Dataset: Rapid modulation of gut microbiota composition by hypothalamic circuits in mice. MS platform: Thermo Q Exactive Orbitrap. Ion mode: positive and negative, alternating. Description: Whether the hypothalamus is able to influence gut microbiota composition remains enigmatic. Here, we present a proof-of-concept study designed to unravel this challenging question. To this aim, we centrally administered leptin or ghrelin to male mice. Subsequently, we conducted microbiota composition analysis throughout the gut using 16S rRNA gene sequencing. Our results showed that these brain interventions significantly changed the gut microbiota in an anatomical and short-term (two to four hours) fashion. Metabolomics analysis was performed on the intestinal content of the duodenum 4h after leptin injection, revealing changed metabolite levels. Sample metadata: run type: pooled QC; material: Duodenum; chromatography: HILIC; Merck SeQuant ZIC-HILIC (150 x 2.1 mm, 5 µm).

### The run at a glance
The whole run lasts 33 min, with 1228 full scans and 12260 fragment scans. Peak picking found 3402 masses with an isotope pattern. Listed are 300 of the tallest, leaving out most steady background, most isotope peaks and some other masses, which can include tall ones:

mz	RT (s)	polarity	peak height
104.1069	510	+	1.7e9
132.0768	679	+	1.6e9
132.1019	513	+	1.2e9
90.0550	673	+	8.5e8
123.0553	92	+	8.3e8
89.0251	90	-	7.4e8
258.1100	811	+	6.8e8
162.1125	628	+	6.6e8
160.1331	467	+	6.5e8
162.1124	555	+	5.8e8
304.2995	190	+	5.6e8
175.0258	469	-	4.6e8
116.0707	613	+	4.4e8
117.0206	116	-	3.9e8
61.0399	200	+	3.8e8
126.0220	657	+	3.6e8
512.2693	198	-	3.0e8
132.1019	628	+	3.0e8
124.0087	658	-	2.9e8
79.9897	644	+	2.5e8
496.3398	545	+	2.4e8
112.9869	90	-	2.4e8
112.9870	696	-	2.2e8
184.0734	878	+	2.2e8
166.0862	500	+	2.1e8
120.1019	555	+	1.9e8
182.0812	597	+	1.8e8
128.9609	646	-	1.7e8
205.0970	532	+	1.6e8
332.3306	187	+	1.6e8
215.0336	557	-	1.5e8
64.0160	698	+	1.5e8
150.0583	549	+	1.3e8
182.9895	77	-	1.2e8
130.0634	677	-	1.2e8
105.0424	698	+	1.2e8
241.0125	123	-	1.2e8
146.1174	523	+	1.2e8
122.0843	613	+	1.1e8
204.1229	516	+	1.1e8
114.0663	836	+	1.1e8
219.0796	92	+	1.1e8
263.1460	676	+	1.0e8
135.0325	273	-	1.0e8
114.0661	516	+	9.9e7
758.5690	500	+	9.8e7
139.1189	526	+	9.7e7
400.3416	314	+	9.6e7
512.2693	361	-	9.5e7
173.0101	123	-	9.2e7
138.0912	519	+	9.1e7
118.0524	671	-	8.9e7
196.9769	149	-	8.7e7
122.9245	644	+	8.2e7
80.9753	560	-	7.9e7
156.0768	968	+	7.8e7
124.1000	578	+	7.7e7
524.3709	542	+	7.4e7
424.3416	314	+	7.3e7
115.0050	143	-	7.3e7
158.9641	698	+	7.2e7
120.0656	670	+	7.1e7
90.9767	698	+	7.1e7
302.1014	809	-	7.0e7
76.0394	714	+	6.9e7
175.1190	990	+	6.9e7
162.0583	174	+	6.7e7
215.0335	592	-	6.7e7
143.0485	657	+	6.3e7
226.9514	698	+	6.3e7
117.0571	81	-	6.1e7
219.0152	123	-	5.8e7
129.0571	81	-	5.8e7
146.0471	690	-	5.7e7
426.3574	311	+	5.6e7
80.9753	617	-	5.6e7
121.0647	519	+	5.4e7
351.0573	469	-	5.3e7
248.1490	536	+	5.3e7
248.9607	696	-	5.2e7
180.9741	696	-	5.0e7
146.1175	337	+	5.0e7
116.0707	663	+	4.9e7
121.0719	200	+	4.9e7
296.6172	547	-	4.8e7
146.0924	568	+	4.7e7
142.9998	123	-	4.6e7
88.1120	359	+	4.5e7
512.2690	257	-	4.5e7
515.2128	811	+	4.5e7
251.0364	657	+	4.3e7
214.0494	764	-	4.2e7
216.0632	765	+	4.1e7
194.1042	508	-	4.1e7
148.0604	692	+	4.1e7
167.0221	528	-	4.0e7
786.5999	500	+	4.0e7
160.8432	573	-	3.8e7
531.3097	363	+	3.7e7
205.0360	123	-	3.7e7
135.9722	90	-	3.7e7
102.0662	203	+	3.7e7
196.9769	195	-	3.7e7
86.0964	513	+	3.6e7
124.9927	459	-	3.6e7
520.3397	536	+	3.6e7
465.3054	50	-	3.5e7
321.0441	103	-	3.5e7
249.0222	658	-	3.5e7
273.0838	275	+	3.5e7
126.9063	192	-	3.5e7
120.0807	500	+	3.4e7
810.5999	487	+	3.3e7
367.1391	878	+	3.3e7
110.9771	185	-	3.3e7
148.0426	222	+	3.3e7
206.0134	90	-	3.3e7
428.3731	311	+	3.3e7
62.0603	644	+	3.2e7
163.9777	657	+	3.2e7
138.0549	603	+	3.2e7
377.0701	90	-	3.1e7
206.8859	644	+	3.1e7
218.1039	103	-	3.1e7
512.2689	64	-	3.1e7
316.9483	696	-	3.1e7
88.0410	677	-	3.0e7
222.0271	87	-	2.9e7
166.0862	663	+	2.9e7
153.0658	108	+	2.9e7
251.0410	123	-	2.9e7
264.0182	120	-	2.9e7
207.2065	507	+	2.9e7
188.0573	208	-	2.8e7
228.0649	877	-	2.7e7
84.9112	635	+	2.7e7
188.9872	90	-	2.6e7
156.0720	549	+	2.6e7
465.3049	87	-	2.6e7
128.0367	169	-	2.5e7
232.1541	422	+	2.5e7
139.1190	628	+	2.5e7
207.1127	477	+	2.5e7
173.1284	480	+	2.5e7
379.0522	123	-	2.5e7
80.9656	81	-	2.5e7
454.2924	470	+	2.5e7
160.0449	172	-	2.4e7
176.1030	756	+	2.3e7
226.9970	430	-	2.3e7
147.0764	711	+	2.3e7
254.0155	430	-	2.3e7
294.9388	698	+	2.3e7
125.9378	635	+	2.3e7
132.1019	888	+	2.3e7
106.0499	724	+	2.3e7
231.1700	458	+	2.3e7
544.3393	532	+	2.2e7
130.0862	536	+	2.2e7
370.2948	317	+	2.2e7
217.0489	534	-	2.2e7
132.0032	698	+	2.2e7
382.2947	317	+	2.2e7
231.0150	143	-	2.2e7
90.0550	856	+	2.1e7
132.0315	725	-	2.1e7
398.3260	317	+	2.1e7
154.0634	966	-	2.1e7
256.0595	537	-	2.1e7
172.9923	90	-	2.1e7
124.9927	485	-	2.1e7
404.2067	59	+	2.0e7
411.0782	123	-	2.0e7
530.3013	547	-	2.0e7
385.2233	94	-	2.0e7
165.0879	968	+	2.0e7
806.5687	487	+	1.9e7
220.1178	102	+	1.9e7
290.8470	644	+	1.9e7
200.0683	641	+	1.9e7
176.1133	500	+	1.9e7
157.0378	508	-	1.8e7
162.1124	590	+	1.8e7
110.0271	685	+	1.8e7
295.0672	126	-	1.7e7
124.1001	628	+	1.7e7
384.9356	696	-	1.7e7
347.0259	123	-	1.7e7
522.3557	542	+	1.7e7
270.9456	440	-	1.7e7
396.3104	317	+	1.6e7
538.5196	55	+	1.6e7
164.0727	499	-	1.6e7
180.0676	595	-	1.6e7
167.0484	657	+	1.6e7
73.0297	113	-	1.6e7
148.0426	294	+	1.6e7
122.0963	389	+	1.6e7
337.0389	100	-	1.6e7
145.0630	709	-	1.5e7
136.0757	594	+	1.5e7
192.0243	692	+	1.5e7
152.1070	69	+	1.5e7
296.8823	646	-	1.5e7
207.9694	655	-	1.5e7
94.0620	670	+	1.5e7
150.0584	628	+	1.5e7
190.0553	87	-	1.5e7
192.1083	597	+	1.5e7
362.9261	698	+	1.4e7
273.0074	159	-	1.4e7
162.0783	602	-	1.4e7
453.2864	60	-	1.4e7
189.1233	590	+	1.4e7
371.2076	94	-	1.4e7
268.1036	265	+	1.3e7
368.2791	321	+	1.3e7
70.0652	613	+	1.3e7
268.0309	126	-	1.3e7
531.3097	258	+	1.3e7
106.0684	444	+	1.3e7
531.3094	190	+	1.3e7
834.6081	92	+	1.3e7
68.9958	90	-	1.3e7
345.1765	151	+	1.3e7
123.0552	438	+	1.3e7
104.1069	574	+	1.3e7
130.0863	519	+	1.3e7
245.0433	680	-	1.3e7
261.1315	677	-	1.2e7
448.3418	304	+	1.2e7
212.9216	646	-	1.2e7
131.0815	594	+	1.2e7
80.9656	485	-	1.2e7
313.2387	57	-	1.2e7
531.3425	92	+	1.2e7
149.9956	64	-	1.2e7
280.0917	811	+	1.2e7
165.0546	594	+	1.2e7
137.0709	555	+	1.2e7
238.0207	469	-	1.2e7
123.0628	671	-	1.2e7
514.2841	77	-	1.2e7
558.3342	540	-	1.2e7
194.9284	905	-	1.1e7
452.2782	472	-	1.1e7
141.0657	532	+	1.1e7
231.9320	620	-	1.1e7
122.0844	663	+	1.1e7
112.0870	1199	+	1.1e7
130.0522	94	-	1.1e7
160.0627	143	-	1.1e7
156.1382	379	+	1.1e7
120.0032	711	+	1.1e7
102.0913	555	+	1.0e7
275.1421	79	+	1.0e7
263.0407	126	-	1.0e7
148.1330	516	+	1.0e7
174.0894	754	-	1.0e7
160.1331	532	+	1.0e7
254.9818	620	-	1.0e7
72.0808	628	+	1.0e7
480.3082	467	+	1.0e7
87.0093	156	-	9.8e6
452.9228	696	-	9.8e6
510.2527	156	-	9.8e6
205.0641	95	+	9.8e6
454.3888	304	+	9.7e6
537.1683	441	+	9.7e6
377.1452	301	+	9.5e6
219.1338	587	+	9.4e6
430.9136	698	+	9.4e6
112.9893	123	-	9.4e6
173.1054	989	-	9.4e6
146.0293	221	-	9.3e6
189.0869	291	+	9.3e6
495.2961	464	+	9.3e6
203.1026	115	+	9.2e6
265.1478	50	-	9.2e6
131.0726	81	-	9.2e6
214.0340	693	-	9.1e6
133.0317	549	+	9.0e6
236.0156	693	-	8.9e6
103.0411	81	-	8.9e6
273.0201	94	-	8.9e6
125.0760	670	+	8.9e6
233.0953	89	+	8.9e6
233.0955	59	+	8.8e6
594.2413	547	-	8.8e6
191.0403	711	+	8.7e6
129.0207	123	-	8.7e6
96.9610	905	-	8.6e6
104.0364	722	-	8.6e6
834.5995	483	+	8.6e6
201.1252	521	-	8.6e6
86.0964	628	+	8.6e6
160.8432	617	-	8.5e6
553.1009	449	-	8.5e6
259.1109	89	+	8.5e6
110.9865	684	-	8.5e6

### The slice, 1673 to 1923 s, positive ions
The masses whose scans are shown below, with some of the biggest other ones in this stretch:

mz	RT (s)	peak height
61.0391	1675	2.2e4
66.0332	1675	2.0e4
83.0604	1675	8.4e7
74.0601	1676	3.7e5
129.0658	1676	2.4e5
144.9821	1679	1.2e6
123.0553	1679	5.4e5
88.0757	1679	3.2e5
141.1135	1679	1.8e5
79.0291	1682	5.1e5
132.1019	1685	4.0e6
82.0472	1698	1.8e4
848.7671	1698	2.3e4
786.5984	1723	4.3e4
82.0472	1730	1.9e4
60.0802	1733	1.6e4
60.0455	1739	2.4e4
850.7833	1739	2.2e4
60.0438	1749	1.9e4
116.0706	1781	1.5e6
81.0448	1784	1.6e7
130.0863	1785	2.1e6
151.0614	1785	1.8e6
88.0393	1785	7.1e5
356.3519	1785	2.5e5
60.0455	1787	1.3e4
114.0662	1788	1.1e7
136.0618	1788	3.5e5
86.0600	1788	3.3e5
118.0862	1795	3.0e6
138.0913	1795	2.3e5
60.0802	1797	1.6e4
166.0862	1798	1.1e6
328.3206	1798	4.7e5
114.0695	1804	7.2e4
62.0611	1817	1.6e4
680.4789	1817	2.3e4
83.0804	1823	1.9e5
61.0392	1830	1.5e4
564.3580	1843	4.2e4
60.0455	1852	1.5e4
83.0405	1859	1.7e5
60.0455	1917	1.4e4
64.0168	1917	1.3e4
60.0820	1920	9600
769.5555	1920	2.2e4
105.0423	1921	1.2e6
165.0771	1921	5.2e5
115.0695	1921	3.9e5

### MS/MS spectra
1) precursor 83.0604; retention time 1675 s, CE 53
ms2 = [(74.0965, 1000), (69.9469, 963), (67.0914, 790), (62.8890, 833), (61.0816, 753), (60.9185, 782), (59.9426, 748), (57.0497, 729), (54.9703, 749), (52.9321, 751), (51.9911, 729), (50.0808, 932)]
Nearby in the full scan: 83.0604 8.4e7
The ion is C4H7N2+. This scan alone may not settle the call. Much of the strong signal is not assigned to this ion.

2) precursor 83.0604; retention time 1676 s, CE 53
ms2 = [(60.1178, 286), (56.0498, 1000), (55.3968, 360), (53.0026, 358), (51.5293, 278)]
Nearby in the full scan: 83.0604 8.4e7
C4H7N2+; most likely C4H6N2 as [M+H]+. No structure assigned.

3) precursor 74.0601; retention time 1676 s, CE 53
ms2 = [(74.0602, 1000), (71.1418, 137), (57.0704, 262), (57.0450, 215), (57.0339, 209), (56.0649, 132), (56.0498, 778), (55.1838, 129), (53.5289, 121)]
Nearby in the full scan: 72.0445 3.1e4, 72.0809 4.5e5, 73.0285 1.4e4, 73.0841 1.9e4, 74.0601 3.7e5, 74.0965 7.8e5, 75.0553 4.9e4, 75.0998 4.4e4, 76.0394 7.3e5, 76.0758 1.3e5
C3H8NO+; most likely C3H7NO as [M+H]+. No structure assigned. The spectrum may be mixed.

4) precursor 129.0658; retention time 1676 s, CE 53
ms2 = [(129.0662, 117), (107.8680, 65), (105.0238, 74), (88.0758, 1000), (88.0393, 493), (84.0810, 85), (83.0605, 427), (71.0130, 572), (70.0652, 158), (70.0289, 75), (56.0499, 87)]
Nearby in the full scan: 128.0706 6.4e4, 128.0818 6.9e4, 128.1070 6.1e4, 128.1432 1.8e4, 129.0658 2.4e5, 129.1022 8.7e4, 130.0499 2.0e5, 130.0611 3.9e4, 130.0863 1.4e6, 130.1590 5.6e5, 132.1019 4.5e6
The ion is C5H9N2O2+. Confidence 1.00.
Peak assignments:
129.0662 C5H9N2O2+ precursor
88.0393 C3H6NO2+
83.0605 C4H7N2+
71.0130 C3H3O2+
70.0652 C4H8N+
70.0289 C3H4NO+
56.0499 C3H6N+

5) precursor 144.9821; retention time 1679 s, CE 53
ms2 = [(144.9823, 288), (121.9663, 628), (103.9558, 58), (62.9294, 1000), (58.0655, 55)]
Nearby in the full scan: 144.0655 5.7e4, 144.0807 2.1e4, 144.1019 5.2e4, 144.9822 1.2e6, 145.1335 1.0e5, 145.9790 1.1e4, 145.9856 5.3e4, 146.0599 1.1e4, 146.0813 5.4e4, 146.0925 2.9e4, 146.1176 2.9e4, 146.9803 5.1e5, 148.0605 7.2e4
Reads as inorganic or metal-containing ion. Confidence 0.80.

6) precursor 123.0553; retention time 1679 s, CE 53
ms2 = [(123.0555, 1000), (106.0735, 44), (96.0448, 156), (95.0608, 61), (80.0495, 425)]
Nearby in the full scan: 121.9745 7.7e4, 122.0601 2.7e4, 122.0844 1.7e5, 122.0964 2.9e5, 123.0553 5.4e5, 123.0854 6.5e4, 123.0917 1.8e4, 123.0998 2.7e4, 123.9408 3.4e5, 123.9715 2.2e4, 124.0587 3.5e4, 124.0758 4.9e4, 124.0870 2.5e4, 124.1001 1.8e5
[M+H]+ of C6H6N2O, probably Nicotinamide, NC(=O)c1cccnc1. Confidence 0.88. Class: Pyridines and derivatives.
Possible structures for C6H6N2O [M+H]+ (probability):
Nicotinamide, NC(=O)c1cccnc1: 0.88
Isonicotinamide, NC(=O)c1ccncc1: 0.04
other: 0.08
Peak assignments:
123.0555 C6H7N2O+ precursor
96.0448 C5H6NO+
95.0608 C5H7N2+
80.0495 C5H6N+

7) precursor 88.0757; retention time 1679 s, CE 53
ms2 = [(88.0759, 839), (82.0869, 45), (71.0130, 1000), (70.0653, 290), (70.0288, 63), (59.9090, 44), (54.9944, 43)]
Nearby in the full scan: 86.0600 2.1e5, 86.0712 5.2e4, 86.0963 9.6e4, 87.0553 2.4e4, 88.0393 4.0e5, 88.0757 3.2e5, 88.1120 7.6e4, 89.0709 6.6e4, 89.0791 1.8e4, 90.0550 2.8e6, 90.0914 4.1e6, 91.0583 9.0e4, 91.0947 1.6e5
The ion is C4H10NO+. This scan alone may not settle the call. The spectrum may be mixed.

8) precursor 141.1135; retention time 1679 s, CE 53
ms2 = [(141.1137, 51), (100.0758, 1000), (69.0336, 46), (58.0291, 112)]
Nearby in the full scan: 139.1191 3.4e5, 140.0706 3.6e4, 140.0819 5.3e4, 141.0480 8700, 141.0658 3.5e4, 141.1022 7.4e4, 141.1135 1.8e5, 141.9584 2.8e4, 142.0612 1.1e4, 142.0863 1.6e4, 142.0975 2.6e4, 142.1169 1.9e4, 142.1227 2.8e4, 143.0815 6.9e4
Tentative composition C6H13N4+.

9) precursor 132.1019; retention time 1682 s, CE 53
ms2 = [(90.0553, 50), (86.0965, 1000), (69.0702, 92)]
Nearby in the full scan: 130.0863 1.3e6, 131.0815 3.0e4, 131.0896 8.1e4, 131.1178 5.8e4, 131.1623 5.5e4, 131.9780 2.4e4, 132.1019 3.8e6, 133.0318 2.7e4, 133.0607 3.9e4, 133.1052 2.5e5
Tentatively Leucine, CC(C)CC(N)C(=O)O or a related isomer (C6H13NO2, [M+H]+). Confidence 0.54. Class: Carboxylic acids and derivatives.
Peak assignments:
90.0553 C3H8NO2+
86.0965 C5H12N+
69.0702 C5H9+

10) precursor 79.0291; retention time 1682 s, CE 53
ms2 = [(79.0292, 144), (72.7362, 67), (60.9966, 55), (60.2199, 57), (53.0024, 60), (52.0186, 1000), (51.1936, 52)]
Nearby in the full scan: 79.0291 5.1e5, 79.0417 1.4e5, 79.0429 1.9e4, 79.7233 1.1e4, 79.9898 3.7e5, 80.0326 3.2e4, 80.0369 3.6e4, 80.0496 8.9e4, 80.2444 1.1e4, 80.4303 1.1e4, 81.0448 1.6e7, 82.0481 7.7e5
C4H3N2+; most likely C4H2N2 as [M+H]+. No structure assigned. Confidence 0.76.
Peak assignments:
79.0292 C4H3N2+ precursor
52.0186 C3H2N+

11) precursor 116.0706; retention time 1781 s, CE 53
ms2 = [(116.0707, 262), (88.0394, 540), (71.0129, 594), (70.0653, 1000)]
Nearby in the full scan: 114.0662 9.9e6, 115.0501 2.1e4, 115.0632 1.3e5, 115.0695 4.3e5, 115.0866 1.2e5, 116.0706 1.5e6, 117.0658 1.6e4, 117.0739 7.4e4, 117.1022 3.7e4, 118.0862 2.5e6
C5H10NO2+; most likely C5H9NO2 as [M+H]+. No structure assigned. Confidence 0.97.
Peak assignments:
116.0707 C5H10NO2+ precursor
88.0394 C3H6NO2+
71.0129 C3H3O2+
70.0653 C4H8N+

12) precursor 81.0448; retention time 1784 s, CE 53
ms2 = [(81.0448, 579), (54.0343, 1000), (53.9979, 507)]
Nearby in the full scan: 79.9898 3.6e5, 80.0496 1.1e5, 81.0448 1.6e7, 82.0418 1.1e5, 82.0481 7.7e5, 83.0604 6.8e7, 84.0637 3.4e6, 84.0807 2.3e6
C4H5N2+; most likely C4H4N2 as [M+H]+. No structure assigned. Confidence 0.90.
Peak assignments:
81.0448 C4H5N2+ precursor
54.0343 C3H4N+

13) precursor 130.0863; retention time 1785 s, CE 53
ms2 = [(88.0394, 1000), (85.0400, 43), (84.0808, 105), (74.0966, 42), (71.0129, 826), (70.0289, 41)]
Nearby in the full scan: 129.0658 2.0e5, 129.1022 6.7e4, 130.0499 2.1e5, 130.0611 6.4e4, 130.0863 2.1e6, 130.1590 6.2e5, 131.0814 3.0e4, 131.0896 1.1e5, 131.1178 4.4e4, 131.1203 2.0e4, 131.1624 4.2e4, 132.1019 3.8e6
C6H12NO2+; most likely C6H11NO2 as [M+H]+. No structure assigned. Confidence 0.95.
Possible structures for C6H11NO2 [M+H]+ (probability):
CC(C)NC(=O)C=CO (in silico): 0.09
3-propoxyprop-2-enamide, CCCOC=CC(N)=O: 0.03
3-hydroxy-N-propylprop-2-enamide, CCCNC(=O)C=CO: 0.03
other: 0.85
Peak assignments:
88.0394 C3H6NO2+
84.0808 C5H10N+
74.0966 C4H12N+
71.0129 C3H3O2+
70.0289 C3H4NO+

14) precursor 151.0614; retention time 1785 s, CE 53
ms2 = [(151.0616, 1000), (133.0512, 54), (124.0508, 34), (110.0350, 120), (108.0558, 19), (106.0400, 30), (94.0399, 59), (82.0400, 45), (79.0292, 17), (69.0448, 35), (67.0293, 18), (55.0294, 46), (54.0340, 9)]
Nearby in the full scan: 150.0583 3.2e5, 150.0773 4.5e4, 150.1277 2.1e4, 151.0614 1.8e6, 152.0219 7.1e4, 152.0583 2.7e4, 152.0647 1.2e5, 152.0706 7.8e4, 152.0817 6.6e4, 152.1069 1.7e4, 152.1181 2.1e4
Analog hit: Hypoxanthine | O=c1[nH]cnc2[nH]cnc12 | [M+H]+ | delta +14.0157 | +CH2. That gives C6H6N4O ([M+H]+). Most simply one more CH2 (methylated form or homolog), position undetermined. The scaffold is a hypothesis.
Peak assignments:
151.0616 C6H7N4O+ precursor
133.0512 C6H5N4+
124.0508 C5H6N3O+
110.0350 C4H4N3O+
108.0558 C5H6N3+
106.0400 C5H4N3+
94.0399 C4H4N3+
82.0400 C3H4N3+
79.0292 C4H3N2+
69.0448 C3H5N2+
67.0293 C3H3N2+
55.0294 C2H3N2+
54.0340 C3H4N+

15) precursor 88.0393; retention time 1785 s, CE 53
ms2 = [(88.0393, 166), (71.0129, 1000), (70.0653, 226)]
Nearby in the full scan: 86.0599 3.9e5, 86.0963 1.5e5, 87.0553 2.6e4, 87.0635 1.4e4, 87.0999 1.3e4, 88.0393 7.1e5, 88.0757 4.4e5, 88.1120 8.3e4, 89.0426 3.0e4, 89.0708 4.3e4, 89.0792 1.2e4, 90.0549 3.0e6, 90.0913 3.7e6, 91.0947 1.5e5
The ion is C3H6NO2+. Confidence 1.00.
Peak assignments:
88.0393 C3H6NO2+ precursor
71.0129 C3H3O2+

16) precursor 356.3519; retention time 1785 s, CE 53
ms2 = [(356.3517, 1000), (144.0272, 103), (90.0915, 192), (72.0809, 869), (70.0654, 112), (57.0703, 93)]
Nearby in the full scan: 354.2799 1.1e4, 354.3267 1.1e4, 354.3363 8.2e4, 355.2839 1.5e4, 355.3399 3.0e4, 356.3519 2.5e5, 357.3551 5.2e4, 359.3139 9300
C22H46NO2+; most likely C22H45NO2 as [M+H]+. No structure assigned. Confidence 0.91.
Peak assignments:
356.3517 C22H46NO2+ precursor
90.0915 C4H12NO+
72.0809 C4H10N+
70.0654 C4H8N+
57.0703 C4H9+

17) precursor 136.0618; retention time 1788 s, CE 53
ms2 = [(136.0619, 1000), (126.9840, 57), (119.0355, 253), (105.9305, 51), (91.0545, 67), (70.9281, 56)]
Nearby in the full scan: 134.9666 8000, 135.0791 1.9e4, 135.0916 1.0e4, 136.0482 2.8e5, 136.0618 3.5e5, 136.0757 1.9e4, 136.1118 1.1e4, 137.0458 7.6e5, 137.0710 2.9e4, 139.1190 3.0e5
The ion is C5H6N5+. Confidence 0.92.
Peak assignments:
136.0619 C5H6N5+ precursor
119.0355 C5H3N4+

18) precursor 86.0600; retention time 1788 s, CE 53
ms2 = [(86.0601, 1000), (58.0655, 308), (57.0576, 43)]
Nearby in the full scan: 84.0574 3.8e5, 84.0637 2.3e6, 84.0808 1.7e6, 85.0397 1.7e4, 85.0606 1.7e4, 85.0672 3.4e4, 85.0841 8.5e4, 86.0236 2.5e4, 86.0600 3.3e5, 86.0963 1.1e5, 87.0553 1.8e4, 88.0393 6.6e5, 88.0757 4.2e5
The ion is C4H8NO+. Confidence 0.99.
Peak assignments:
86.0601 C4H8NO+ precursor
58.0655 C3H8N+

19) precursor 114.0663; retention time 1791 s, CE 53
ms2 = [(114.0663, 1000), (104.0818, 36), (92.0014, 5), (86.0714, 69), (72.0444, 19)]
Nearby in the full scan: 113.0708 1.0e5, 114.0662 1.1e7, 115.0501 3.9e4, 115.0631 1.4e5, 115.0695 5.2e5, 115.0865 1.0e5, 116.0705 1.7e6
The ion is C4H8N3O+. Confidence 1.00.
Possible structures (probability):
Creatinine, Cn1cc(O)nc1N as [M+H]+: 0.14
Creatine, CN(CC(=O)O)C(=N)N as [M+H-H2O]+: 0.12
other: 0.74
Peak assignments:
114.0663 C4H8N3O+ precursor
86.0714 C3H8N3+
72.0444 C3H6NO+

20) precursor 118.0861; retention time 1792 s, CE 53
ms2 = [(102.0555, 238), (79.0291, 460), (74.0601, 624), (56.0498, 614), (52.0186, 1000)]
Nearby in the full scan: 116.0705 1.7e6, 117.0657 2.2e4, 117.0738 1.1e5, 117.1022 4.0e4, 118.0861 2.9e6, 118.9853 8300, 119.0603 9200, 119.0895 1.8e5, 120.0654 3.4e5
The ion is C5H12NO2+. Confidence 0.99.
Peak assignments:
102.0555 C4H8NO2+
74.0601 C3H8NO+
56.0498 C3H6N+
52.0186 C3H2N+

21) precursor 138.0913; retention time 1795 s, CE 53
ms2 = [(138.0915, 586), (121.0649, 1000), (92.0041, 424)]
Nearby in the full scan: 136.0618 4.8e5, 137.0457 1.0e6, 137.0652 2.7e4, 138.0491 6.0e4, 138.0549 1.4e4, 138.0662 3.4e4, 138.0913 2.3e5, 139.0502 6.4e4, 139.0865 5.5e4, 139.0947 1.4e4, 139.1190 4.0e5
The ion is C8H12NO+. Confidence 0.99.
Peak assignments:
138.0915 C8H12NO+ precursor
121.0649 C8H9O+

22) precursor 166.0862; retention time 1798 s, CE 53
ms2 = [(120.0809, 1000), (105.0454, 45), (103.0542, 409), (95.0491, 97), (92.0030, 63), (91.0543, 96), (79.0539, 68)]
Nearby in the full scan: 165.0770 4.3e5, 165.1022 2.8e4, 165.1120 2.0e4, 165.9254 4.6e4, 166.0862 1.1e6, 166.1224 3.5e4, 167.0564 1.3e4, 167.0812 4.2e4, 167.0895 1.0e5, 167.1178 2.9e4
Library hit: Phenylalanine; C9H11NO2; [M+H]+; NC(Cc1ccccc1)C(=O)O.
Peak assignments:
120.0809 C8H10N+ phenylalanine immonium
103.0542 C8H7+
95.0491 C6H7O+
91.0543 C7H7+ benzyl/tropylium
79.0539 C6H7+ (*c1ccccc1)

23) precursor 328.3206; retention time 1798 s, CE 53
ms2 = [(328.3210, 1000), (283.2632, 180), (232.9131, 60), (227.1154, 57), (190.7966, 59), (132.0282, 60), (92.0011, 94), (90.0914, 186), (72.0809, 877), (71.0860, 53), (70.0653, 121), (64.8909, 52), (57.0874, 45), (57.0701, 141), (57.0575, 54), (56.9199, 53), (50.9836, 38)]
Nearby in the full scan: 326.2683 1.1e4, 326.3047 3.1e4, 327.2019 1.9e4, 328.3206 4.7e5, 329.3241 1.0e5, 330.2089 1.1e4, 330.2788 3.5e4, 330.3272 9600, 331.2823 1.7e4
C20H42NO2+; most likely C20H41NO2 as [M+H]+. No structure assigned. Confidence 0.95.
Possible structures for C20H41NO2 [M+H]+ (probability):
2-(dimethylamino)ethyl hexadecanoate, CCCCCCCCCCCCCCCC(=O)OCCN(C)C: 0.16
1-(dimethylamino)ethyl hexadecanoate, CCCCCCCCCCCCCCCC(=O)OC(C)N(C)C: 0.09
other: 0.75
Peak assignments:
328.3210 C20H42NO2+ precursor
283.2632 C18H35O2+
90.0914 C4H12NO+
72.0809 C4H10N+
71.0860 C5H11+
70.0653 C4H8N+
57.0701 C4H9+

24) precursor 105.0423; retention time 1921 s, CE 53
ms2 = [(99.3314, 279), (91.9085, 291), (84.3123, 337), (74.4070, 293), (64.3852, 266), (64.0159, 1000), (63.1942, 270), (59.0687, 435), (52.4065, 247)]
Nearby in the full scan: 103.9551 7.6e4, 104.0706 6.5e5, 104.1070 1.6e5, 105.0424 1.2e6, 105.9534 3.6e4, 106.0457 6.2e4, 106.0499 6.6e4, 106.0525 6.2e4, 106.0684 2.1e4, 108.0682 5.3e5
Tentative composition C4H6N2Na+. Much of the strong signal is not assigned to this ion.

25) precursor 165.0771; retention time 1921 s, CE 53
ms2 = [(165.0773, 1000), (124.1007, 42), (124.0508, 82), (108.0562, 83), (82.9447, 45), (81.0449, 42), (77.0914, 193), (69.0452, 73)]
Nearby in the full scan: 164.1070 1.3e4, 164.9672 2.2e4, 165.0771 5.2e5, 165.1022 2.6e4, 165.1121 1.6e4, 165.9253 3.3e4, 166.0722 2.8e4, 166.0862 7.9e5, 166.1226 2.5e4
Tentative composition C7H9N4O+.

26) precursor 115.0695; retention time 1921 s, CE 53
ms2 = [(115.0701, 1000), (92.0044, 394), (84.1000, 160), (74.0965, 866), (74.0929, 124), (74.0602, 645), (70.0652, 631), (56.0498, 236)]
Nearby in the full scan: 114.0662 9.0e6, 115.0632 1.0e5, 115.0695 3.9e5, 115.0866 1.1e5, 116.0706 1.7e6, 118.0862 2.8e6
The ion is C4H8N3O+. The selected precursor is its M+1 isotope peak.

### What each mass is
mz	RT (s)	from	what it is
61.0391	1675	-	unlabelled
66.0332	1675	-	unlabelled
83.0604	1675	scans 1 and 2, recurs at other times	probably C4H6N2 [M+H]+ (perhaps background, or a peak's tail)
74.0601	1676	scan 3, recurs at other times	probably C3H7NO [M+H]+ (the spectrum may be mixed) (perhaps background, or a peak's tail)
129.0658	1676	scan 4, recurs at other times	C5H9N2O2+ (perhaps background, or a peak's tail)
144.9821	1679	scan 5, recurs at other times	probably an inorganic or metal-containing ion (perhaps background, or a peak's tail)
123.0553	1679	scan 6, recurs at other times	likely Nicotinamide, C6H6N2O [M+H]+ (perhaps background, or a peak's tail)
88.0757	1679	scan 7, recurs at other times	probably C4H10NO+ (the spectrum may be mixed) (perhaps background, or a peak's tail)
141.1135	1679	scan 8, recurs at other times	tentatively C6H13N4+ (perhaps background, or a peak's tail)
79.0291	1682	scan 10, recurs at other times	probably C4H2N2 [M+H]+ (perhaps background, or a peak's tail)
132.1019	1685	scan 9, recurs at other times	tentatively Leucine or an isomer, C6H13NO2 [M+H]+ (perhaps background, or a peak's tail)
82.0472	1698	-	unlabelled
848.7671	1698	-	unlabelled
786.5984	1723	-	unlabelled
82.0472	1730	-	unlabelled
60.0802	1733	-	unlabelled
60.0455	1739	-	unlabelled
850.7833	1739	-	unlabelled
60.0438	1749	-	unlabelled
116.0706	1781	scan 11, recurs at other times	probably C5H9NO2 [M+H]+ (perhaps background, or a peak's tail)
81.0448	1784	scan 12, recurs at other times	probably C4H4N2 [M+H]+ (perhaps background, or a peak's tail)
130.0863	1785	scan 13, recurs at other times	probably C6H11NO2 [M+H]+ (perhaps background, or a peak's tail)
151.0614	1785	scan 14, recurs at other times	probably C6H6N4O [M+H]+ (perhaps background, or a peak's tail)
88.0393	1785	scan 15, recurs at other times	C3H6NO2+ (perhaps background, or a peak's tail)
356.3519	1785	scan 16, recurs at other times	probably C22H45NO2 [M+H]+ (perhaps background, or a peak's tail)
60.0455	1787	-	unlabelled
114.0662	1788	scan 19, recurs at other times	C4H8N3O+ (perhaps background, or a peak's tail)
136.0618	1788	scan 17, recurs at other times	C5H6N5+ (perhaps background, or a peak's tail)
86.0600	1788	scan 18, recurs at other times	C4H8NO+ (perhaps background, or a peak's tail)
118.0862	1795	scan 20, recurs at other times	C5H12NO2+ (perhaps background, or a peak's tail)
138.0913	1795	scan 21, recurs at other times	C8H12NO+ (perhaps background, or a peak's tail)
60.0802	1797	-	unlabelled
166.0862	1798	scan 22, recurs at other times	putatively Phenylalanine, C9H11NO2 [M+H]+ (perhaps background, or a peak's tail)
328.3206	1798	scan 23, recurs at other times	probably C20H41NO2 [M+H]+ (perhaps background, or a peak's tail)
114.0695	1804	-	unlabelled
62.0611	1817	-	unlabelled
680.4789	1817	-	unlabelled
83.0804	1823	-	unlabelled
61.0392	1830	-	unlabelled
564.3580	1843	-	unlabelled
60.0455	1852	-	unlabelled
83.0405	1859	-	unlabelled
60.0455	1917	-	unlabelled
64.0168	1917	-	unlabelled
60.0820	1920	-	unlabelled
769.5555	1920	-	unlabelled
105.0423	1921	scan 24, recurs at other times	tentatively C4H6N2Na+ (the spectrum may be mixed) (perhaps background, or a peak's tail)
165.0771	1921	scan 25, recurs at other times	tentatively C7H9N4O+ (perhaps background, or a peak's tail)
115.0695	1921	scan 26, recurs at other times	perhaps an isotope peak of C4H8N3O+ (perhaps background, or a peak's tail)